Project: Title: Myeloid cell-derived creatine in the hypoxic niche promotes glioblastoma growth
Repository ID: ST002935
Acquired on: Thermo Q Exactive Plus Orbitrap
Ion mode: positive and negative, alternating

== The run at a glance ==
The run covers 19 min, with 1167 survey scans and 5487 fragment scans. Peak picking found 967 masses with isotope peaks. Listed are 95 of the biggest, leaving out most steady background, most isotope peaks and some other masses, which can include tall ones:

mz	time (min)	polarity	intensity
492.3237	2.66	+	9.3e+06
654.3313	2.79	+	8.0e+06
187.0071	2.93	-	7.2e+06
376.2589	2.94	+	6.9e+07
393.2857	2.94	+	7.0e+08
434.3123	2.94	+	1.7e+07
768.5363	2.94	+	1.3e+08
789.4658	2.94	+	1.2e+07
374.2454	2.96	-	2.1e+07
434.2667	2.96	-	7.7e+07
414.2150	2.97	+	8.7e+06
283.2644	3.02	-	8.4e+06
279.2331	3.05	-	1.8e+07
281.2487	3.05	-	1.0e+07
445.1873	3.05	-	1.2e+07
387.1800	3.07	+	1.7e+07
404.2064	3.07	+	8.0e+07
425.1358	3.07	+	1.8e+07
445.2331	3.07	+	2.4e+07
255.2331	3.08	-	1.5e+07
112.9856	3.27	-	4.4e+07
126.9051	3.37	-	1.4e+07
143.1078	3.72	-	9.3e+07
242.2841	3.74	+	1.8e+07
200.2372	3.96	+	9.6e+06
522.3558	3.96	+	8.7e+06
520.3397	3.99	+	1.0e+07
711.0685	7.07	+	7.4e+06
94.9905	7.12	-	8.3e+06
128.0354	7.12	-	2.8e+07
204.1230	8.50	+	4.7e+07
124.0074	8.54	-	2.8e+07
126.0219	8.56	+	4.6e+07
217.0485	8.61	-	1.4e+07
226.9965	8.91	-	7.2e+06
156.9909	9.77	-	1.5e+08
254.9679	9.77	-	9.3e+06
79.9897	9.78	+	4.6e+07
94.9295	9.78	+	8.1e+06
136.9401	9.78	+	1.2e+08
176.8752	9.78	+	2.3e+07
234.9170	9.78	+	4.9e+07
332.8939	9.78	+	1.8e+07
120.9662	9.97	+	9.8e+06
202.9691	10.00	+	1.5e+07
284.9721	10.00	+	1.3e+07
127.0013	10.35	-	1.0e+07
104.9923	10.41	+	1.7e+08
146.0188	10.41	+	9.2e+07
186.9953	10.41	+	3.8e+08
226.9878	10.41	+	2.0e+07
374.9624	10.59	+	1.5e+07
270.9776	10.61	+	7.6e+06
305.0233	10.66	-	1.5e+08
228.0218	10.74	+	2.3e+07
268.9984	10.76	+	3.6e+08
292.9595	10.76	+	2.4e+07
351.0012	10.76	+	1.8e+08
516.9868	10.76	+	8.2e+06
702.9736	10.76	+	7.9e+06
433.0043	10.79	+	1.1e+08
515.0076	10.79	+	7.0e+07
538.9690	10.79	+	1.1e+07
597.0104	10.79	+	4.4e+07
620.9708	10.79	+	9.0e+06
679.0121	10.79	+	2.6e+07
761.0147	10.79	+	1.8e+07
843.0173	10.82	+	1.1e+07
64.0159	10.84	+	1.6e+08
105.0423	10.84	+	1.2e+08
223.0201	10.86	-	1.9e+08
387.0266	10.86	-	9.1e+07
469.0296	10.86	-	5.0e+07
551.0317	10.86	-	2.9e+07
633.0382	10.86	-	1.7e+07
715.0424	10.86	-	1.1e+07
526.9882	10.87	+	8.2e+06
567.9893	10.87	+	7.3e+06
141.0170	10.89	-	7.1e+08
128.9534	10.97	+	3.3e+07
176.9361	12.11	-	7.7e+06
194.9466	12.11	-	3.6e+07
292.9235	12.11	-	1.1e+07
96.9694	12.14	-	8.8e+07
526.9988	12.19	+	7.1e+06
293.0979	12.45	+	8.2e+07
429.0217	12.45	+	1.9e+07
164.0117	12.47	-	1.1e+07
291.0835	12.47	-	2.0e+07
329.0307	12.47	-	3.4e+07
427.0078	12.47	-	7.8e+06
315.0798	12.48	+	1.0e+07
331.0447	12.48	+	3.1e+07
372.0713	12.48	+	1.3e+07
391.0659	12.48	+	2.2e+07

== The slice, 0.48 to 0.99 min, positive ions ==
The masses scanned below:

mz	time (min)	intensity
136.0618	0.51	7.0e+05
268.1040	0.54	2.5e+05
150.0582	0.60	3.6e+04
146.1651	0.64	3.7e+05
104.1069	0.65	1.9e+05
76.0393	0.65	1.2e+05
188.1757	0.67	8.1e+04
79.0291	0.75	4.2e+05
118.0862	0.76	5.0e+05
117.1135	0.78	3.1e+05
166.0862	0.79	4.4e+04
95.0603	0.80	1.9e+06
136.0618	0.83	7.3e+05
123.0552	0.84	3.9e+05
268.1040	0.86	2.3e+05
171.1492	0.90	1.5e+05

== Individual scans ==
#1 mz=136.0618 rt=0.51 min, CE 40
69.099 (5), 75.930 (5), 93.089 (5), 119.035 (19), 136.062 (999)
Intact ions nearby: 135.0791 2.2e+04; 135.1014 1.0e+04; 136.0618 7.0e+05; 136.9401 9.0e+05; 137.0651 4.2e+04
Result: Composition C5H6N5+; not identified further. Confidence 1.00.
Peaks: 136.062 precursor; 119.035 C5H3N4+ (NH3 lost)

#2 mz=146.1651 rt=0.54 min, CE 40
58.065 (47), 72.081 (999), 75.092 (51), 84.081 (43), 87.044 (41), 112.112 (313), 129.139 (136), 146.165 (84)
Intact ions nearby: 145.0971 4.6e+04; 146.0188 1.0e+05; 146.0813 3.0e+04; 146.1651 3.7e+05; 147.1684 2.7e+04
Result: [M+H]+ of spermidine (C7H19N3); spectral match. NCCCCNCCCN. (Organic nitrogen compounds > Organonitrogen compounds).
Peaks: 146.165 precursor; 129.139 C7H17N2+ (NH3 lost); 75.092 C3H11N2+ (C4H9N lost); 72.081 C4H10N+ from *CCCCN; 58.065 C3H8N+ (C4H12N2 lost)

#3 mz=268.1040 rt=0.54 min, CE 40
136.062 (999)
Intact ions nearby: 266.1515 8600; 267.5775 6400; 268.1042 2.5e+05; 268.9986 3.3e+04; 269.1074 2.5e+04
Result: Composition C10H14N5O4+; not identified further. Confidence 0.98.
Peaks: 136.062 C5H6N5+
Candidates for C10H13N5O4 [M+H]+, with the chance of each: 2-(hydroxymethyl)-5-(2-imino-1H-purin-9-yl)oxolane-3,4-diol, N=c1nc2c(c[nH]1)ncn2C1OC(CO)C(O)C1O 0.14; Adenosine, Nc1ncnc2c1ncn2C1OC(CO)C(O)C1O 0.08; 2-(6-aminopurin-9-yl)oxane-3,4,5-triol, Nc1ncnc2c1ncn2C1OCC(O)C(O)C1O 0.05; none of these 0.73

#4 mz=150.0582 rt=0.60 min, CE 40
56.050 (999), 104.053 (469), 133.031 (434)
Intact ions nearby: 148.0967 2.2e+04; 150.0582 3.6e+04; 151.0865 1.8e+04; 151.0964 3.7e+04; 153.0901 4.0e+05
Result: C5H12NO2S+; most likely C5H11NO2S as [M+H]+. No structure assigned. Confidence 0.82. Class: Carboxylic acids and derivatives.
Peaks: 133.031 C5H9O2S+ (NH3 lost); 104.053 C4H10NS+ (CH2O2 lost); 56.050 C3H6N+ (C2H6O2S lost)
Candidates for C5H11NO2S [M+H]+, with the chance of each: Methionine, CSCCC(N)C(=O)O 0.41; 2-(aminomethylsulfanyl)butanoic acid, CCC(SCN)C(=O)O 0.06; none of these 0.53

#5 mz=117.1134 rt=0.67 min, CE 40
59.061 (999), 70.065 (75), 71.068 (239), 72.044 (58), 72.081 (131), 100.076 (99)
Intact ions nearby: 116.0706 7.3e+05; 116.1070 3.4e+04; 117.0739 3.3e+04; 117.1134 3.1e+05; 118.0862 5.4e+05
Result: Composition C4H13N4+; not identified further. Confidence 1.00. Class: Organonitrogen compounds.
Peaks: 59.061 C2H7N2+ (C2H6N2 lost)

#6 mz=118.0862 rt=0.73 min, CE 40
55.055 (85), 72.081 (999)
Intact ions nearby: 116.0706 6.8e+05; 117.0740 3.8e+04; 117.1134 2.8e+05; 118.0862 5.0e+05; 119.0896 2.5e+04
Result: Composition C5H12NO2+; not identified further. Confidence 1.00. Class: Carboxylic acids and derivatives.
Peaks: 72.081 C4H10N+ (CH2O2 lost); 55.055 C4H7+ (CH5NO2 lost)

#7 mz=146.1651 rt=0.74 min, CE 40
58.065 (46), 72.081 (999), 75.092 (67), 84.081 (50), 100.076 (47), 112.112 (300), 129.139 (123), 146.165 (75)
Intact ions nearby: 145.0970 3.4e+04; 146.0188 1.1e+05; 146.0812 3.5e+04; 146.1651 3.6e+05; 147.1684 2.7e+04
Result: Neutral formula C7H19N3 ([M+H]+); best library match spermidine, SMILES NCCCCNCCCN. (Organonitrogen compounds).
Peaks: 146.165 precursor; 129.139 C7H17N2+ (NH3 lost); 75.092 C3H11N2+ (C4H9N lost); 72.081 C4H10N+ from *CCCCN; 58.065 C3H8N+ (C4H12N2 lost)

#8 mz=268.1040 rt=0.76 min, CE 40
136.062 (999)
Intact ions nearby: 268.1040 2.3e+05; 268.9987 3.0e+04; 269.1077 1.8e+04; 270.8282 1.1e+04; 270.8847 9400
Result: [M+H]+ of C10H13N5O4; a weak lead is Adenosine, Nc1ncnc2c1ncn2C1OC(CO)C(O)C1O or something close to it. Confidence 0.57.
Peaks: 136.062 C5H6N5+
Candidates for C10H13N5O4 [M+H]+, with the chance of each: Adenosine, Nc1ncnc2c1ncn2C1OC(CO)C(O)C1O 0.15; 2-(6-aminopurin-9-yl)oxane-3,4,5-triol, Nc1ncnc2c1ncn2C1OCC(O)C(O)C1O 0.08; none of these 0.77

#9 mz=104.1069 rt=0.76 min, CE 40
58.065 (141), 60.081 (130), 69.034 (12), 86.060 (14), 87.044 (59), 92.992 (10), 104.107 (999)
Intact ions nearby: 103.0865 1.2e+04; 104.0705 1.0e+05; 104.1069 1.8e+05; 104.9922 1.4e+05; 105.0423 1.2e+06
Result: [M]+ of C5H14NO; best candidate, uncertain: Choline, C[N+](C)(C)CCO. Confidence 0.59. Class: Organonitrogen compounds.
Peaks: 104.107 precursor; 60.081 C3H10N+ (C2H4O lost); 58.065 C3H8N+ (C2H6O lost)
Candidates for C5H14NO [M]+, with the chance of each: Choline, C[N+](C)(C)CCO 0.59; none of these 0.41

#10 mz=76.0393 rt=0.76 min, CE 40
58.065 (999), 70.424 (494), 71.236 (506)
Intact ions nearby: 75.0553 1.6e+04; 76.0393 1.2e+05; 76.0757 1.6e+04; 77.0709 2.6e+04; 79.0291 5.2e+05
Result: Composition C2H6NO2+; not identified further. A better scan would help confirm this. Some main peaks are unassigned, so the spectrum may be mixed.

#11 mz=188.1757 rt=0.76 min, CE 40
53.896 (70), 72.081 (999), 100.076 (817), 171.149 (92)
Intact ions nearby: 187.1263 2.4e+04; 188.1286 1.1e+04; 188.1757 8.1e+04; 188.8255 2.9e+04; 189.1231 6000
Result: [M+H]+ of C9H21N3O; probably N1-Acetylspermidine, CC(=O)NCCCNCCCCN or a near isomer. Confidence 0.71. Class: Carboximidic acids and derivatives.
Peaks: 171.149 C9H19N2O+ (NH3 lost); 100.076 C5H10NO+ (C4H12N2 lost); 72.081 C4H10N+
Candidates for C9H21N3O [M+H]+, with the chance of each: N1-Acetylspermidine, CC(=O)NCCCNCCCCN 0.35; none of these 0.65

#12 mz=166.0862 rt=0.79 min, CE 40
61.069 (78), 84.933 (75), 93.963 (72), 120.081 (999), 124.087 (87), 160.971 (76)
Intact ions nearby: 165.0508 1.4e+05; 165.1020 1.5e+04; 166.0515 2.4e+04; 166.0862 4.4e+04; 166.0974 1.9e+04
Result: C9H12NO2+; most likely C9H11NO2 as [M+H]+. No structure assigned. Confidence 0.98.
Peaks: 120.081 C8H10N+ (CH2O2 lost)
Candidates for C9H11NO2 [M+H]+, with the chance of each: Phenylalanine, NC(Cc1ccccc1)C(=O)O 0.21; none of these 0.79

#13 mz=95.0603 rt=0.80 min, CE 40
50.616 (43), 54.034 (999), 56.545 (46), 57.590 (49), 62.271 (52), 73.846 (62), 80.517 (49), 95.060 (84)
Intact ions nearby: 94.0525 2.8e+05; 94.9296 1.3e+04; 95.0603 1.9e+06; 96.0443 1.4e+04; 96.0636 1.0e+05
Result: Composition C5H7N2+; not identified further. A better scan would help confirm this. Confidence 0.98.
Peaks: 95.060 precursor; 54.034 C3H4N+ (C2H3N lost)

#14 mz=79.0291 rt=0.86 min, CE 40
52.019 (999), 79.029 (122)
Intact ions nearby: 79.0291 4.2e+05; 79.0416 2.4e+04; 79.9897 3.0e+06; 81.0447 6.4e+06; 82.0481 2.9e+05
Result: C4H3N2+; most likely C4H2N2 as [M+H]+. No structure assigned. A better scan would help confirm this. Confidence 0.79.
Peaks: 79.029 precursor; 52.019 C3H2N+ (HCN lost)
Candidates for C4H2N2 [M+H]+, with the chance of each: fumaronitrile, N#CC=CC#N 0.11; none of these 0.89

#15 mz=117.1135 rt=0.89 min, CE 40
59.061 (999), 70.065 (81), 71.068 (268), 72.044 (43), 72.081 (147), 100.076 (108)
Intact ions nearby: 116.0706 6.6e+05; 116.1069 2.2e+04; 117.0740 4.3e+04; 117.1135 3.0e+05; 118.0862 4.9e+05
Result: Composition C4H13N4+; not identified further. Confidence 1.00. Class: Organonitrogen compounds.
Peaks: 59.061 C2H7N2+ (C2H6N2 lost)

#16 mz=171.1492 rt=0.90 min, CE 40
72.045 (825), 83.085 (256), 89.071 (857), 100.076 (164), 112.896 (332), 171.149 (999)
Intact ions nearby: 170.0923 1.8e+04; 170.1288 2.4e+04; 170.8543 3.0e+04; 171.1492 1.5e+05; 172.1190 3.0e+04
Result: C9H19N2O+; most likely C9H18N2O as [M+H]+. No structure assigned. Confidence 0.89.
Peaks: 171.149 precursor; 100.076 C5H10NO+ (C4H9N lost); 89.071 C3H9N2O+ (C6H10 lost); 83.085 C6H11+ (C3H8N2O lost); 72.045 C3H6NO+ (C6H13N lost)
Candidates for C9H18N2O [M+H]+, with the chance of each: 3-Cyclohexyl-1,1-dimethylurea, CN(C)C(=O)NC1CCCCC1 0.14; none of these 0.86

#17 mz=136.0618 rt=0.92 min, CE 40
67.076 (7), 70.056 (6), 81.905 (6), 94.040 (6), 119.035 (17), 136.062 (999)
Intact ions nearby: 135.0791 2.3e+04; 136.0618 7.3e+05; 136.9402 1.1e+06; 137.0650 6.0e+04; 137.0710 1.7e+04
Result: Composition C5H6N5+; not identified further. Confidence 1.00.
Peaks: 136.062 precursor; 119.035 C5H3N4+ (NH3 lost); 94.040 C4H4N3+ (CH2N2 lost)

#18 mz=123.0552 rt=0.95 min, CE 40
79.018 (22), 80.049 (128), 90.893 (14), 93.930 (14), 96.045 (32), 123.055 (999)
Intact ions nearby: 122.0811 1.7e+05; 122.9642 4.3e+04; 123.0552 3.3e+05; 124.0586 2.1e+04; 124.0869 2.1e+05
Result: C6H7N2O+; most likely C6H6N2O as [M+H]+. No structure assigned. Confidence 0.93.
Peaks: 123.055 precursor; 96.045 C5H6NO+ (HCN lost); 80.049 C5H6N+ (HNCO lost); 79.018 C5H3O+ (CH4N2 lost)

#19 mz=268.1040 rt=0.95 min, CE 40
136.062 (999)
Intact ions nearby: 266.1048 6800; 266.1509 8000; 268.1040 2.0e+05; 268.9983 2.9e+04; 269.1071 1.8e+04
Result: Composition C10H14N5O4+; not identified further. Confidence 0.95.
Peaks: 136.062 C5H6N5+
Candidates for C10H13N5O4 [M+H]+, with the chance of each: 2-(hydroxymethyl)-5-(2-imino-1H-purin-9-yl)oxolane-3,4-diol, N=c1nc2c(c[nH]1)ncn2C1OC(CO)C(O)C1O 0.18; Adenosine, Nc1ncnc2c1ncn2C1OC(CO)C(O)C1O 0.08; 2-(6-aminopurin-9-yl)oxane-3,4,5-triol, Nc1ncnc2c1ncn2C1OCC(O)C(O)C1O 0.07; Nc1nncc2c1ncn2C1OC(CO)C(O)C1O 0.04; none of these 0.63

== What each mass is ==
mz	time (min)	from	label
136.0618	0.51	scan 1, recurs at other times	C5H6N5+ (perhaps background, or a peak's tail)
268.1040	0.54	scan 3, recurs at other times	C10H14N5O4+ (perhaps background, or a peak's tail)
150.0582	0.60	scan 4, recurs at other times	probably C5H11NO2S [M+H]+ (perhaps background, or a peak's tail)
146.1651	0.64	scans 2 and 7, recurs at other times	putatively spermidine, C7H19N3 [M+H]+ (perhaps background, or a peak's tail)
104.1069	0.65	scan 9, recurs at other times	tentatively Choline, C5H14NO [M]+ (perhaps background, or a peak's tail)
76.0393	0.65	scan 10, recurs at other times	probably C2H6NO2+ (the spectrum may be mixed) (perhaps background, or a peak's tail)
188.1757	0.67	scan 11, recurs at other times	likely N1-Acetylspermidine or an isomer, C9H21N3O [M+H]+ (perhaps background, or a peak's tail)
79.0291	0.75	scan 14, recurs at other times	probably C4H2N2 [M+H]+ (perhaps background, or a peak's tail)
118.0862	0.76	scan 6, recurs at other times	C5H12NO2+ (perhaps background, or a peak's tail)
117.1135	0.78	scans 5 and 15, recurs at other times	C4H13N4+ (perhaps background, or a peak's tail)
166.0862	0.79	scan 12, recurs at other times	probably C9H11NO2 [M+H]+ (perhaps background, or a peak's tail)
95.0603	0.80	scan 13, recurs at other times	probably C5H7N2+ (perhaps background, or a peak's tail)
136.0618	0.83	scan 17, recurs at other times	C5H6N5+ (perhaps background, or a peak's tail)
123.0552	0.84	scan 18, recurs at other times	probably C6H6N2O [M+H]+ (perhaps background, or a peak's tail)
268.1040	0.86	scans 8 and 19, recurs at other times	tentatively Adenosine or an isomer, C10H13N5O4 [M+H]+ (perhaps background, or a peak's tail)
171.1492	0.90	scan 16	probably C9H18N2O [M+H]+